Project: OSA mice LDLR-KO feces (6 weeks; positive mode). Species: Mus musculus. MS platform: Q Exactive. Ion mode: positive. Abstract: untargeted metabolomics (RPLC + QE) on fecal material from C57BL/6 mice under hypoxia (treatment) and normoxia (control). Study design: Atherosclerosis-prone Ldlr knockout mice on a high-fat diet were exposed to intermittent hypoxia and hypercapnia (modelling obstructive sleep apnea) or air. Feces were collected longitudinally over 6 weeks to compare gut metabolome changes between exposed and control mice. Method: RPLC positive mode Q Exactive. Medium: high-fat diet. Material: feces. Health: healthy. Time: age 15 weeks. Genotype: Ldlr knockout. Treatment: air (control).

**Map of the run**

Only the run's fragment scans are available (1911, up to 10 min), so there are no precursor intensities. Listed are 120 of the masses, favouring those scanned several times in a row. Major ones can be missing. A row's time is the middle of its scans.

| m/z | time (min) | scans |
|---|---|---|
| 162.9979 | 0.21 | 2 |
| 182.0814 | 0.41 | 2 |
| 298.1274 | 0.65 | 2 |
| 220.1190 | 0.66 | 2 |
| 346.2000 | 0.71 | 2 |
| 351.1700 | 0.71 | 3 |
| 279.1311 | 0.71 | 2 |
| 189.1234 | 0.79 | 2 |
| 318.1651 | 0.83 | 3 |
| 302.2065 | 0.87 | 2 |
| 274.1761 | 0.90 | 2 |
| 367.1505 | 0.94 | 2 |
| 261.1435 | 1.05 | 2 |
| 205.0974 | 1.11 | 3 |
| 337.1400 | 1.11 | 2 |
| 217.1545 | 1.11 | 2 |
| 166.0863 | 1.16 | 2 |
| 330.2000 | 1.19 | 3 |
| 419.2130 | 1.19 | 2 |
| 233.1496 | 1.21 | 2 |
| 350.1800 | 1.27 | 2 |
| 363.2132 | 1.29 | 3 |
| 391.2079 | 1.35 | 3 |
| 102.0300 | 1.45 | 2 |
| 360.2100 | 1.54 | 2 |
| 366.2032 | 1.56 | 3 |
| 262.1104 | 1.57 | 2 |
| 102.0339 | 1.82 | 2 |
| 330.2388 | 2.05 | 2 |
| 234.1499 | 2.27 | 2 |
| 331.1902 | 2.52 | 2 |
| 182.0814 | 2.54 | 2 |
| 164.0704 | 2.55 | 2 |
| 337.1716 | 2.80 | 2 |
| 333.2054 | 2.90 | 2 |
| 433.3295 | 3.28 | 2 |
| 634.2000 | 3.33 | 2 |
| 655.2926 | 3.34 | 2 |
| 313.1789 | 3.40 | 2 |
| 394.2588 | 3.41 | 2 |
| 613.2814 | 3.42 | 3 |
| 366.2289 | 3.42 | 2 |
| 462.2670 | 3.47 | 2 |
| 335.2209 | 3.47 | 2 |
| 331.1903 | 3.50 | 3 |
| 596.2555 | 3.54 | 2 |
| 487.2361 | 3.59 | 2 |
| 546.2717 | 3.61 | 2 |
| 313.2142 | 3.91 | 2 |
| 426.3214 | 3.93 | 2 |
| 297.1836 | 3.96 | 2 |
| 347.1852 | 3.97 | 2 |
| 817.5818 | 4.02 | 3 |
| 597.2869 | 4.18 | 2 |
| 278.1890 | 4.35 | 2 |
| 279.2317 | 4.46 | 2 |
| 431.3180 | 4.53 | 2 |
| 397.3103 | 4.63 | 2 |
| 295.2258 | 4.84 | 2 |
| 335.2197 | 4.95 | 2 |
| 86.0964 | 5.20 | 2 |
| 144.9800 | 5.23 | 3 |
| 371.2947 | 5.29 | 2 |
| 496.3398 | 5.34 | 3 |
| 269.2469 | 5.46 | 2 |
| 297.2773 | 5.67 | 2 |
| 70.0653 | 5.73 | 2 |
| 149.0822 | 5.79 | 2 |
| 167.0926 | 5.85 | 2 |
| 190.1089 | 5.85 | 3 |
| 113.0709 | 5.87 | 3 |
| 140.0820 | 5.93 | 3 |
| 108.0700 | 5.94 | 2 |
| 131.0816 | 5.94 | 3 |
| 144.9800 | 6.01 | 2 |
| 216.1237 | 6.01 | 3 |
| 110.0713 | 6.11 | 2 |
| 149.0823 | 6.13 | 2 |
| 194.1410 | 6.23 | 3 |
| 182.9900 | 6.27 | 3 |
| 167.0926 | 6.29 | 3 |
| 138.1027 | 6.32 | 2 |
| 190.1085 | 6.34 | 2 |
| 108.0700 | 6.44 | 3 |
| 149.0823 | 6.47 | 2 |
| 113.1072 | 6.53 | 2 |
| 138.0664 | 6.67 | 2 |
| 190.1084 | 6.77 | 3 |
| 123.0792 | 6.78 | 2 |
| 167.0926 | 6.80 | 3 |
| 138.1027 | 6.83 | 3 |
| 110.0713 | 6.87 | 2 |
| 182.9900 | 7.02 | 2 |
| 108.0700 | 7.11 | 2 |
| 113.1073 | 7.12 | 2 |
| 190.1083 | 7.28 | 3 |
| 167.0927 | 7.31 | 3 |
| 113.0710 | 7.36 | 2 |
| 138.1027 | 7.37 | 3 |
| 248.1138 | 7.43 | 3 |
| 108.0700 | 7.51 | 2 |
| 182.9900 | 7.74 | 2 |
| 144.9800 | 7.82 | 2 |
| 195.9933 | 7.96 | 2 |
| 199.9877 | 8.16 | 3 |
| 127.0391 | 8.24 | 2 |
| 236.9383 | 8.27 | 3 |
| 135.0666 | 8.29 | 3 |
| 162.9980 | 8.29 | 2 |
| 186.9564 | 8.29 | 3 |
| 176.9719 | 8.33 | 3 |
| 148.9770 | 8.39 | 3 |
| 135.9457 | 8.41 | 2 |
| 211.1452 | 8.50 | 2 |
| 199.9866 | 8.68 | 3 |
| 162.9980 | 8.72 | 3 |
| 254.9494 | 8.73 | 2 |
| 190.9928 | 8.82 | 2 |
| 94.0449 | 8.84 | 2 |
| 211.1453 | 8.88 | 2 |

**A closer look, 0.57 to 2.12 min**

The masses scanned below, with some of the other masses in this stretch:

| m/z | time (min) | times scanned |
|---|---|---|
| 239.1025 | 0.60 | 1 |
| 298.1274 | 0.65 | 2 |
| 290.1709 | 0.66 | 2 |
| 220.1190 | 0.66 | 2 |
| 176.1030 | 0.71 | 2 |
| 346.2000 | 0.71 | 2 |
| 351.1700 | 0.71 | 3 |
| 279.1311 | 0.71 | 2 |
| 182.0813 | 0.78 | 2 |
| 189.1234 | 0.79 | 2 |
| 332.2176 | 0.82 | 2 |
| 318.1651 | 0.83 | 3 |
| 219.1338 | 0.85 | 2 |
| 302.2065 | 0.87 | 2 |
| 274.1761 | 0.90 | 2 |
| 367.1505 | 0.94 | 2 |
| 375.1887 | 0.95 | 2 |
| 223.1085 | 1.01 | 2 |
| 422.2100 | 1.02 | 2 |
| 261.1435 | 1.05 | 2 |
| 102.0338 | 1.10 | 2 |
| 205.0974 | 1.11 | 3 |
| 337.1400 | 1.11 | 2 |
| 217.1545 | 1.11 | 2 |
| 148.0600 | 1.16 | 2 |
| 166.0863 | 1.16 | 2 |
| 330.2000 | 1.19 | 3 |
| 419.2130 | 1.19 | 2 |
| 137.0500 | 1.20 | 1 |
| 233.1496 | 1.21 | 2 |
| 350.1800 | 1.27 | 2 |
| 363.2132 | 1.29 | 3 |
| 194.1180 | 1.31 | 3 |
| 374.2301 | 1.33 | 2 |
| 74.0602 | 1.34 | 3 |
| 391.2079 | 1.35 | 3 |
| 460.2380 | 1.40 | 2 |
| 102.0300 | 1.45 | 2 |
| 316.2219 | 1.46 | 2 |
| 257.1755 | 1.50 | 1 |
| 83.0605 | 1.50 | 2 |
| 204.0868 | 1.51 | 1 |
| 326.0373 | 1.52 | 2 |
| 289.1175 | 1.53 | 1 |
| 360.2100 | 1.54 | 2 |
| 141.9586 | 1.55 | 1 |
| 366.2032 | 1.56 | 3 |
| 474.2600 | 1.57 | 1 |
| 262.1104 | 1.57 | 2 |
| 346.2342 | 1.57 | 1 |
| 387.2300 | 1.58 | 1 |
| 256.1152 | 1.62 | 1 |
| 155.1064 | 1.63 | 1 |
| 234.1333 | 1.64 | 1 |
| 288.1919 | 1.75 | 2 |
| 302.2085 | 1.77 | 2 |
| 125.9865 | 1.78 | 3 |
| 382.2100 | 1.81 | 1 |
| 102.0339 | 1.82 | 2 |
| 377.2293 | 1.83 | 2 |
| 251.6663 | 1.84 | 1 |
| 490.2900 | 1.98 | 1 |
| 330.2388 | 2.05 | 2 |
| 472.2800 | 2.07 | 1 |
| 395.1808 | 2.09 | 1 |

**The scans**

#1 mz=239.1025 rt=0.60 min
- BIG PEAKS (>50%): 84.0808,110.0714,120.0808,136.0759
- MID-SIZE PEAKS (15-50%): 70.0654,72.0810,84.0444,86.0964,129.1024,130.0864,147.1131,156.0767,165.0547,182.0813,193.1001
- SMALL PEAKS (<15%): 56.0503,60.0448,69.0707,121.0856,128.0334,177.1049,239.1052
[M+H]+ of C11H14N2O4; probably Gly-Tyr, NCC(=O)NC(Cc1ccc(O)cc1)C(=O)O or a near isomer. Likely class: Carboxylic acids and derivatives.
Assigned peaks:
- 239.1052 = C11H15N2O4+ precursor
- 182.0813 = C9H12NO3+
- 165.0547 = C9H9O3+
- 136.0759 = C8H10NO+
- 130.0864 = C6H12NO2+
- 128.0334 = C5H6NO3+
- 120.0808 = C8H10N+
- 86.0964 = C5H12N+
- 84.0808 = C5H10N+
- 84.0444 = C4H6NO+
- 72.0810 = C4H10N+
- 70.0654 = C4H8N+
- 69.0707 = C5H9+
- 60.0448 = C2H6NO+
- 56.0503 = C3H6N+

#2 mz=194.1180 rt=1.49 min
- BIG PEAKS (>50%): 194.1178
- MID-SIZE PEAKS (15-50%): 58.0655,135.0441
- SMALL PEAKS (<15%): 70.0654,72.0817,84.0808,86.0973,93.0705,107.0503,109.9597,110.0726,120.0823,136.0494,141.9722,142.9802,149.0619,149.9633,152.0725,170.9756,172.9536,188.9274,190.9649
Likely formula C11H15NO2 ([M+H]+, ion C11H16NO2+).
Assigned peaks:
- 194.1178 = C11H16NO2+ precursor
- 135.0441 = C8H7O2+
- 86.0973 = C5H12N+
- 84.0808 = C5H10N+
- 72.0817 = C4H10N+
- 70.0654 = C4H8N+
- 58.0655 = C3H8N+

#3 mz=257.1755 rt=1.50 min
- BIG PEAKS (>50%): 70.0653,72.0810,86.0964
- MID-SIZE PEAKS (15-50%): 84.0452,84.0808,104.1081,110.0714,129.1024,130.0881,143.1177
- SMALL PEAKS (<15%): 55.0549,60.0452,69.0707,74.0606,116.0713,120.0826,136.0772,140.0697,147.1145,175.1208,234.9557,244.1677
Low-mass fragments fit 86.0964 C5H12N+, 84.0808 C5H10N+, 72.0810 C4H10N+, 70.0653 C4H8N+, 69.0707 C5H9+. Often a marker: 86.0964 (leucine or isoleucine immonium), 84.0808 (lysine or pipecolate immonium), 70.0653 (proline immonium); isomers are possible. Candidate ion formulas, none certain: C15H21N4+, score 0.18. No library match.

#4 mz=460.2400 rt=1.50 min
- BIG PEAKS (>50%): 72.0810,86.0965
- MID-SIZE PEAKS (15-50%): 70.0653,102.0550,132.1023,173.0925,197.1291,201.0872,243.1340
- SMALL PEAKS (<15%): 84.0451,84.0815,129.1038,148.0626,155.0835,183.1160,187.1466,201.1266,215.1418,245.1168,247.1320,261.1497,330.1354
Likely formula C19H33N5O8 ([M+H]+, ion C19H34N5O8+).
Assigned peaks:
- 261.1497 = C16H21O3+
- 247.1320 = C15H19O3+
- 245.1168 = C15H17O3+
- 243.1340 = C11H19N2O4+
- 201.1266 = C14H17O+
- 201.0872 = C8H13N2O4+
- 197.1291 = C10H17N2O2+
- 183.1160 = C14H15+
- 173.0925 = C7H13N2O3+
- 148.0626 = C6H6N5+
- 132.1023 = C6H14NO2+
- 102.0550 = C4H8NO2+
- 86.0965 = C5H12N+
- 84.0815 = C5H10N+
- 84.0451 = C4H6NO+
- 72.0810 = C4H10N+
- 70.0653 = C4H8N+

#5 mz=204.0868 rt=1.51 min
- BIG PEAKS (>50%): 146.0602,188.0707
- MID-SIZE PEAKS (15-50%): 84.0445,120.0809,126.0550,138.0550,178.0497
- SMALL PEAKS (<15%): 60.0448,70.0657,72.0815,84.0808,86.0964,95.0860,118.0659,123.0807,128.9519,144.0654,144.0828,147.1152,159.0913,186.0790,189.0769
Tentative composition C8H14NO5+. Much of the strong signal is not assigned to this ion.

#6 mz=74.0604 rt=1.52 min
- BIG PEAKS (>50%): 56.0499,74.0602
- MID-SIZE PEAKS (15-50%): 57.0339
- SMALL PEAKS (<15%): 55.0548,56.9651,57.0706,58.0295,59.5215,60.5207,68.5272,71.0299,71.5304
Likely formula C3H7NO ([M+H]+, ion C3H8NO+).
Assigned peaks:
- 74.0602 = C3H8NO+ precursor
- 58.0295 = C2H4NO+
- 57.0339 = C3H5O+
- 56.0499 = C3H6N+
Structure candidates for C3H7NO [M+H]+, most likely first:
- Aminoacetone, CC(=O)CN (26%)
- Propanamide, CCC(N)=O (4%)
- 3-Aminopropanal, NCCC=O (3%)
- not listed (67%)

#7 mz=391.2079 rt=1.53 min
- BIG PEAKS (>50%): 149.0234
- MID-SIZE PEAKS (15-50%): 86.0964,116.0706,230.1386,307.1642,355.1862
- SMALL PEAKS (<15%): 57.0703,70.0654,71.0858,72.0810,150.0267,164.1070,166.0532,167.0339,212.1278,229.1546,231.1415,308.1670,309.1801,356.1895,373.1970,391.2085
Likely formula C17H30N2O8 ([M+H]+, ion C17H31N2O8+). This scan alone may not settle the call.
Assigned peaks:
- 391.2085 = C17H31N2O8+ precursor
- 373.1970 = C17H29N2O7+
- 355.1862 = C17H27N2O6+
- 309.1801 = C16H25N2O4+
- 307.1642 = C16H23N2O4+
- 230.1386 = C11H20NO4+
- 229.1546 = C11H21N2O3+
- 212.1278 = C11H18NO3+
- 167.0339 = C8H7O4+
- 166.0532 = C11H6N2+•
- 164.1070 = C10H14NO+
- 149.0234 = C8H5O3+
- 116.0706 = C5H10NO2+
- 86.0964 = C5H12N+
- 72.0810 = C4H10N+
- 71.0858 = C5H11+
- 70.0654 = C4H8N+
- 57.0703 = C4H9+

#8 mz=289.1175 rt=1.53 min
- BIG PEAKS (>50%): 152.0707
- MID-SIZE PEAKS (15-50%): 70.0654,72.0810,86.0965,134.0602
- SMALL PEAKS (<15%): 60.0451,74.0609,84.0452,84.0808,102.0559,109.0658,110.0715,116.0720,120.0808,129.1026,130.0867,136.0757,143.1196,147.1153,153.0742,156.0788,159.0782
Candidate ion formulas, none certain: C15H17N2O4+, score 0.60. If right, neutral C15H16N2O4, [M+H]+. If C15H17N2O4+: assigned product ions: 152.0707 C8H10NO2+, 136.0757 C8H10NO+, 134.0602 C8H8NO+, 130.0867 C6H12NO2+, 120.0808 C8H10N+, 86.0965 C5H12N+, 84.0808 C5H10N+, 84.0452 C4H6NO+, 74.0609 C3H8NO+, 72.0810 C4H10N+, 70.0654 C4H8N+. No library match.

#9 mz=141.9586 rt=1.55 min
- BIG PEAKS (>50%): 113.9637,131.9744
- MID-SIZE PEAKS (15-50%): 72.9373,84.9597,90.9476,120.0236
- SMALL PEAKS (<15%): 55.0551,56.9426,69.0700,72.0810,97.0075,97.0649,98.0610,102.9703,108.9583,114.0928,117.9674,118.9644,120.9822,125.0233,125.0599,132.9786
Likely inorganic or metal-containing ion.

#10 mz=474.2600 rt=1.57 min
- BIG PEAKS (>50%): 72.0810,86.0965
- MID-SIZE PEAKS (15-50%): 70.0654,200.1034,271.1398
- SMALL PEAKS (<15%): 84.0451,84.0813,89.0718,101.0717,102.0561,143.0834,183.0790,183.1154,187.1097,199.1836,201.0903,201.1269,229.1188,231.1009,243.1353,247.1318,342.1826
Low-mass fragments fit 101.0717 C4H9N2O+, 89.0718 C3H9N2O+, 86.0965 C5H12N+, 84.0813 C5H10N+, 84.0451 C4H6NO+, 72.0810 C4H10N+, 70.0654 C4H8N+. Often a marker: 86.0965 (leucine or isoleucine immonium), 70.0654 (proline immonium); isomers are possible. Candidate ion formulas, none certain: C25H36N3O6+, score 0.14. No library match.

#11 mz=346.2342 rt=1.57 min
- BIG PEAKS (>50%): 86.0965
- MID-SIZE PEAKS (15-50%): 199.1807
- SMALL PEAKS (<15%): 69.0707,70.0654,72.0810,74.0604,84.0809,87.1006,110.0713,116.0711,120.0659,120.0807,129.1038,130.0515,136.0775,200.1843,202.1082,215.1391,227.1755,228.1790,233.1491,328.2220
Tentatively Leu-Leu-Thr, CC(C)CC(N)C(=O)NC(CC(C)C)C(=O)NC(C(=O)O)C(C)O or a related isomer (C16H31N3O5, [M+H]+). Likely class: Polypeptides.
Assigned peaks:
- 233.1491 = C10H21N2O4+
- 227.1755 = C12H23N2O2+
- 215.1391 = C10H19N2O3+
- 199.1807 = C11H23N2O+
- 86.0965 = C5H12N+
- 72.0810 = C4H10N+
- 70.0654 = C4H8N+

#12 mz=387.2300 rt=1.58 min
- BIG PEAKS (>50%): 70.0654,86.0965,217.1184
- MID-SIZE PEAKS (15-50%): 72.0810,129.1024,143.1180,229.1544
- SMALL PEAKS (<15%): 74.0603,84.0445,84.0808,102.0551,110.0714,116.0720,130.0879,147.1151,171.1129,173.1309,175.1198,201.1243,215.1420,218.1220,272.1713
Low-mass fragments fit 102.0551 C4H8NO2+, 86.0965 C5H12N+, 84.0808 C5H10N+, 84.0445 C4H6NO+, 74.0603 C3H8NO+, 72.0810 C4H10N+, 70.0654 C4H8N+. Often a marker: 86.0965 (leucine or isoleucine immonium), 70.0654 (proline immonium); isomers are possible. Candidate ion formulas, none certain: C19H35N2O4S+, score 0.12. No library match.

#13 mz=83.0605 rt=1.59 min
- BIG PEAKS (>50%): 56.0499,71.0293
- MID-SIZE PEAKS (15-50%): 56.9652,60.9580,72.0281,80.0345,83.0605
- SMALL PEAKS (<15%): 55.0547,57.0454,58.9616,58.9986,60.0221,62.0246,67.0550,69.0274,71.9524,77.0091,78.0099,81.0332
Tentative composition C4H7N2+. The call may need more than this one scan. Much of the strong signal is not assigned to this ion.

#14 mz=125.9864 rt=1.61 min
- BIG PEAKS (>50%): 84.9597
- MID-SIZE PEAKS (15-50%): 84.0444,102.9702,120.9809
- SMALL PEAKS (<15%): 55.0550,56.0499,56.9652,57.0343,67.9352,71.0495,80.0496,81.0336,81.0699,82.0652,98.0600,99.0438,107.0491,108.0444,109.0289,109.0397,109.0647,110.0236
Likely calcium adduct ion: CaC3H4NO2+.

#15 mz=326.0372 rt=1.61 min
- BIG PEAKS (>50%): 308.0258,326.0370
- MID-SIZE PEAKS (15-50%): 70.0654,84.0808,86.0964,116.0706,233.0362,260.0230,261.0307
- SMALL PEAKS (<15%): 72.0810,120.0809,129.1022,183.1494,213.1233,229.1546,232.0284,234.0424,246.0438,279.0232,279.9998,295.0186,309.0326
Likely Urothion, CSc1c(C(O)CO)sc2nc3nc(N)[nH]c(=O)c3nc12 (C11H11N5O3S2, [M+H]+). Likely class: Pteridines and derivatives.
Assigned peaks:
- 326.0370 = C11H12N5O3S2+ precursor
- 308.0258 = C11H10N5O2S2+
- 295.0186 = C10H9N5O2S2+•
- 279.0232 = C10H9N5OS2+•
- 261.0307 = C10H7N5O2S+•
- 260.0230 = C10H6N5O2S+
- 246.0438 = C10H8N5OS+
- 233.0362 = C9H7N5OS+•
- 232.0284 = C9H6N5OS+
- 120.0809 = C8H10N+
- 70.0654 = C4H8N+
Structure candidates for C11H11N5O3S2 [M+H]+, most likely first:
- Urothion, CSc1c(C(O)CO)sc2nc3nc(N)[nH]c(=O)c3nc12 (76%)
- not listed (24%)

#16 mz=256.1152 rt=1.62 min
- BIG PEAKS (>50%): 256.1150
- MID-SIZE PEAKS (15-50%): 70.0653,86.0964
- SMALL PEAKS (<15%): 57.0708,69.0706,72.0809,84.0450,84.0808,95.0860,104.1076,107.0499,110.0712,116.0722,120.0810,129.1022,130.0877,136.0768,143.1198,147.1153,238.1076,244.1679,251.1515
[M+Na]+ of C10H19NO5; best candidate, uncertain: Hopantenic acid, CC(C)(CO)C(O)C(=O)NCCCC(=O)O.
Assigned peaks:
- 256.1150 = C10H19NNaO5+ precursor
- 120.0810 = C8H10N+
- 107.0499 = C7H7O+
- 104.1076 = C5H14NO+
- 95.0860 = C7H11+
- 86.0964 = C5H12N+
- 84.0808 = C5H10N+
- 84.0450 = C4H6NO+
- 72.0809 = C4H10N+
- 70.0653 = C4H8N+
- 69.0706 = C5H9+
- 57.0708 = C4H9+
Structure candidates for C10H19NO5 [M+Na]+, most likely first:
- Hopantenic acid, CC(C)(CO)C(O)C(=O)NCCCC(=O)O (65%)
- not listed (35%)

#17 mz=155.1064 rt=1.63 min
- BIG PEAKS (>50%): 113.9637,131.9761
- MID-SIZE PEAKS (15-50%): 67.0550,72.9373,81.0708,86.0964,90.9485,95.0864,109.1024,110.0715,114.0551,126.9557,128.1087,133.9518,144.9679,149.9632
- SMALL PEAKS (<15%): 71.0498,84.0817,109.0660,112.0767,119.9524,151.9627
Mass differences fit C2H4O2 to 95.0864. Low-mass fragments fit 112.0767 C6H10NO+, 95.0864 C7H11+, 86.0964 C5H12N+, 84.0817 C5H10N+, 81.0708 C6H9+, 71.0498 C4H7O+, 67.0550 C5H7+. Often a marker: 86.0964 (leucine or isoleucine immonium); isomers are possible. No formula scored well. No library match.

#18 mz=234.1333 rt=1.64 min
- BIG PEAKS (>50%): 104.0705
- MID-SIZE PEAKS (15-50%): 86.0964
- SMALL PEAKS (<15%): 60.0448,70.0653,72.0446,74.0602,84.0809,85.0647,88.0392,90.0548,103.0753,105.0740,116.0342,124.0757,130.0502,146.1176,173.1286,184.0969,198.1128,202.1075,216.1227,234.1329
Comes out with scan 16, and the two masses fit one molecule, C10H19NO5, as [M+Na]+ there and [M+H]+ here. Without that clue: [M+H]+ of C10H19NO5; best candidate, uncertain: Methyl pantothenate, COC(=O)CCNC(=O)C(O)C(C)(C)CO. Likely class: Carboxylic acids and derivatives.
Assigned peaks:
- 234.1329 = C10H20NO5+ precursor
- 216.1227 = C10H18NO4+
- 202.1075 = C9H16NO4+
- 184.0969 = C9H14NO3+
- 146.1176 = C7H16NO2+
- 130.0502 = C5H8NO3+
- 116.0342 = C4H6NO3+
- 104.0705 = C4H10NO2+
- 88.0392 = C3H6NO2+
- 86.0964 = C5H12N+
- 72.0446 = C3H6NO+
- 70.0653 = C4H8N+
Structure candidates for C10H19NO5 [M+H]+, most likely first:
- Methyl pantothenate, COC(=O)CCNC(=O)C(O)C(C)(C)CO (54%)
- CC(CC(=O)O)NC(=O)C(O)C(C)(C)CO (3%)
- not listed (43%)

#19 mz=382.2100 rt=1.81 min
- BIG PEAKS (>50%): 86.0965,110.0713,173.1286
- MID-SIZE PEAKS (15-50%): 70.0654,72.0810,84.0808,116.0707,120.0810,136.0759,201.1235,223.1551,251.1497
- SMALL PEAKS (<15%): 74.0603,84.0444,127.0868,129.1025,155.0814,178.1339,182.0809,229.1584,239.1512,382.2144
Low-mass fragments fit 136.0759 C8H10NO+, 129.1025 C6H13N2O+, 120.0810 C8H10N+, 116.0707 C5H10NO2+, 86.0965 C5H12N+, 84.0808 C5H10N+, 84.0444 C4H6NO+, 74.0603 C3H8NO+, 72.0810 C4H10N+, 70.0654 C4H8N+. Often a marker: 136.0759 (tyrosine immonium), 120.0810 (phenylalanine immonium), 86.0965 (leucine or isoleucine immonium); isomers are possible. No formula scored well. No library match.

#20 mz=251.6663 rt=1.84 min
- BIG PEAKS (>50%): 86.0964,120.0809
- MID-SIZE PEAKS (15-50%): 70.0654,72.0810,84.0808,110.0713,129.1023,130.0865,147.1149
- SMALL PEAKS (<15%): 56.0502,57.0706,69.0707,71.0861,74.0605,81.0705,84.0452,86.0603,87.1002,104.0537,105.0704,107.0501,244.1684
No formula scored well. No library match.

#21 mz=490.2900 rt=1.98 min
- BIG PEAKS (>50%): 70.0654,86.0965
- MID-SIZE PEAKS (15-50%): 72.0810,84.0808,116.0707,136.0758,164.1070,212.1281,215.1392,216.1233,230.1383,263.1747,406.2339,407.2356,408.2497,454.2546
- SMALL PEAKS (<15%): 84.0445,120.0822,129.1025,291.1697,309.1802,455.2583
Low-mass fragments fit 129.1025 C6H13N2O+, 116.0707 C5H10NO2+, 86.0965 C5H12N+, 84.0808 C5H10N+, 84.0445 C4H6NO+, 72.0810 C4H10N+, 70.0654 C4H8N+. Often a marker: 86.0965 (leucine or isoleucine immonium), 84.0808 (lysine or pipecolate immonium), 70.0654 (proline immonium); isomers are possible. Candidate ion formulas, none certain: C26H40N3O6+, score 0.12. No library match.

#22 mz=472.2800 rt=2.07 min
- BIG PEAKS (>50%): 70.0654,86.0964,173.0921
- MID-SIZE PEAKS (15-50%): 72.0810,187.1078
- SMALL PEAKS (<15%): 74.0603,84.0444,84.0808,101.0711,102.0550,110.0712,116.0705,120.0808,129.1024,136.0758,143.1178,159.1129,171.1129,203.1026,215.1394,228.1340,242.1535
Low-mass fragments fit 129.1024 C6H13N2O+, 120.0808 C8H10N+, 116.0705 C5H10NO2+, 102.0550 C4H8NO2+, 101.0711 C4H9N2O+, 86.0964 C5H12N+, 84.0808 C5H10N+, 84.0444 C4H6NO+, 74.0603 C3H8NO+, 72.0810 C4H10N+, 70.0654 C4H8N+. Often a marker: 86.0964 (leucine or isoleucine immonium), 70.0654 (proline immonium); isomers are possible. Candidate ion formulas, none certain: C26H38N3O5+, score 0.11. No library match.

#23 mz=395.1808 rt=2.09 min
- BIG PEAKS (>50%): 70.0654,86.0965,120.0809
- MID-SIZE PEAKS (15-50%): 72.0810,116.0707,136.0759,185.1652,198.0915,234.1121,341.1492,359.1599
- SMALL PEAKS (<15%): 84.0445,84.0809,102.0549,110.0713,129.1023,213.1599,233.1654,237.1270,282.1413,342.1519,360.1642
Likely formula C19H26N2O7 ([M+H]+, ion C19H27N2O7+). Likely class: Carboxylic acids and derivatives.
Assigned peaks:
- 359.1599 = C19H23N2O5+
- 341.1492 = C19H21N2O4+
- 237.1270 = C17H17O+
- 234.1121 = C13H16NO3+
- 233.1654 = C14H21N2O+
- 213.1599 = C11H21N2O2+
- 198.0915 = C13H12NO+
- 185.1652 = C10H21N2O+
- 136.0759 = C8H10NO+
- 129.1023 = C6H13N2O+
- 120.0809 = C8H10N+
- 116.0707 = C5H10NO2+
- 102.0549 = C4H8NO2+
- 86.0965 = C5H12N+
- 84.0809 = C5H10N+
- 84.0445 = C4H6NO+
- 72.0810 = C4H10N+
- 70.0654 = C4H8N+

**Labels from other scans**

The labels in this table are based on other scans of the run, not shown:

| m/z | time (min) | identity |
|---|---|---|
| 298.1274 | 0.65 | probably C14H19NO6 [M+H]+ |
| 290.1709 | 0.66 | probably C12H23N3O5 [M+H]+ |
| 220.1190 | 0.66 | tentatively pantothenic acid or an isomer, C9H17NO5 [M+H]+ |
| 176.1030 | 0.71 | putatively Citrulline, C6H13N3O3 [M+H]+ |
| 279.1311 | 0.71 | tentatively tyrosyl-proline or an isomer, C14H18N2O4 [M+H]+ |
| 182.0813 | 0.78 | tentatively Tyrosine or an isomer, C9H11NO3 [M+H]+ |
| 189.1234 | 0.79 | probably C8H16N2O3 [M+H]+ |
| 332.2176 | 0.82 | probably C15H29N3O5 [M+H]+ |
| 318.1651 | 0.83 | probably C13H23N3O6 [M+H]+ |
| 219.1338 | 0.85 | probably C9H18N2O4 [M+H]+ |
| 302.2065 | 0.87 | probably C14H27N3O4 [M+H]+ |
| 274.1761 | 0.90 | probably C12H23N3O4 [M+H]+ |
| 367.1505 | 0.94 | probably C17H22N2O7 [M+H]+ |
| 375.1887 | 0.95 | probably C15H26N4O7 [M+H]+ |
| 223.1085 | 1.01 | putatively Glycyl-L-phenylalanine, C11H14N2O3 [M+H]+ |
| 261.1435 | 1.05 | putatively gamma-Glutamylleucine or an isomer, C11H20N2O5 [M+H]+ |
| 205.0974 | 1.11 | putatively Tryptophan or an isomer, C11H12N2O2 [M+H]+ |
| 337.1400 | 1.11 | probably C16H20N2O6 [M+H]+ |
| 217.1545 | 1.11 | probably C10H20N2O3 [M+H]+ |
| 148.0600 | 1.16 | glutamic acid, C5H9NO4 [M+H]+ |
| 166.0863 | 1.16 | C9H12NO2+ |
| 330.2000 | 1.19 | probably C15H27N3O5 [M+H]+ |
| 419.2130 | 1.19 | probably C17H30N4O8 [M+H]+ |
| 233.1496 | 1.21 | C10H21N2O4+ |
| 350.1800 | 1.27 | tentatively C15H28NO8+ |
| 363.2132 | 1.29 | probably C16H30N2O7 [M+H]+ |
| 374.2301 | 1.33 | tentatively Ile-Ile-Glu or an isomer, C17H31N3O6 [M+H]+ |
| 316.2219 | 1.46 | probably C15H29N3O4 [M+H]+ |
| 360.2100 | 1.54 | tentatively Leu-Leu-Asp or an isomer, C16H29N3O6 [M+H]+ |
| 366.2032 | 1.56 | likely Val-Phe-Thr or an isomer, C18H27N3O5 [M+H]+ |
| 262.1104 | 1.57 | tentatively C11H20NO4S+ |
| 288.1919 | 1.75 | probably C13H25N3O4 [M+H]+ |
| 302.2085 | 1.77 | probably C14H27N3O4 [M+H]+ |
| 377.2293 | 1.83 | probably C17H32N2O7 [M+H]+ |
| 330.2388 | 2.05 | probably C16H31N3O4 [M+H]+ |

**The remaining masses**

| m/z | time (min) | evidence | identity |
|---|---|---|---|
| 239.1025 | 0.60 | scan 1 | likely Gly-Tyr or an isomer, C11H14N2O4 [M+H]+ |
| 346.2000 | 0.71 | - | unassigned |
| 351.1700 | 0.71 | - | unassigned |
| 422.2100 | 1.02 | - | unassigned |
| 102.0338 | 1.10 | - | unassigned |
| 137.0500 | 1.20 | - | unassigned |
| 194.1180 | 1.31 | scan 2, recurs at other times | probably C11H15NO2 [M+H]+ (perhaps background, or a peak's tail) |
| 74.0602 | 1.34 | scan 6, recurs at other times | probably C3H7NO [M+H]+ (perhaps background, or a peak's tail) |
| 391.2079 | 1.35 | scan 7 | probably C17H30N2O8 [M+H]+ |
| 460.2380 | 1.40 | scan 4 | probably C19H33N5O8 [M+H]+ |
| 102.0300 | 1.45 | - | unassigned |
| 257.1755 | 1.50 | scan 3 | unassigned |
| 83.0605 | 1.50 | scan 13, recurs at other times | tentatively C4H7N2+ (the spectrum may be mixed) (perhaps background, or a peak's tail) |
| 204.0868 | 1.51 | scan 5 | tentatively C8H14NO5+ (the spectrum may be mixed) |
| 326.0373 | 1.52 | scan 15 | likely Urothion, C11H11N5O3S2 [M+H]+ |
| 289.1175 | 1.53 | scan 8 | unassigned |
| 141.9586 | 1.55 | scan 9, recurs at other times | probably an inorganic or metal-containing ion (perhaps background, or a peak's tail) |
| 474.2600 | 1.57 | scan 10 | unassigned |
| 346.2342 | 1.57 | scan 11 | tentatively Leu-Leu-Thr or an isomer, C16H31N3O5 [M+H]+ |
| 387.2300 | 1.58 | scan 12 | unassigned |
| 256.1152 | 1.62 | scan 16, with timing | tentatively Hopantenic acid, C10H19NO5 [M+Na]+, though it may just be [M+Na]+ of the molecule that gives 234.1333 (tentatively Methyl pantothenate) |
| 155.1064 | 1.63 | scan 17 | unassigned |
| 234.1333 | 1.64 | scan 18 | tentatively Methyl pantothenate, C10H19NO5 [M+H]+ |
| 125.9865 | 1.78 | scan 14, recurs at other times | probably a calcium adduct ion (perhaps background, or a peak's tail) |
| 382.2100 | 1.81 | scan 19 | unassigned |
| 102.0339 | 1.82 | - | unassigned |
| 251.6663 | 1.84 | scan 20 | unassigned |
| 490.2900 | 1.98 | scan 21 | unassigned |
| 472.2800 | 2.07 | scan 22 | unassigned |
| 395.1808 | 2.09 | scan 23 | probably C19H26N2O7 [M+H]+ |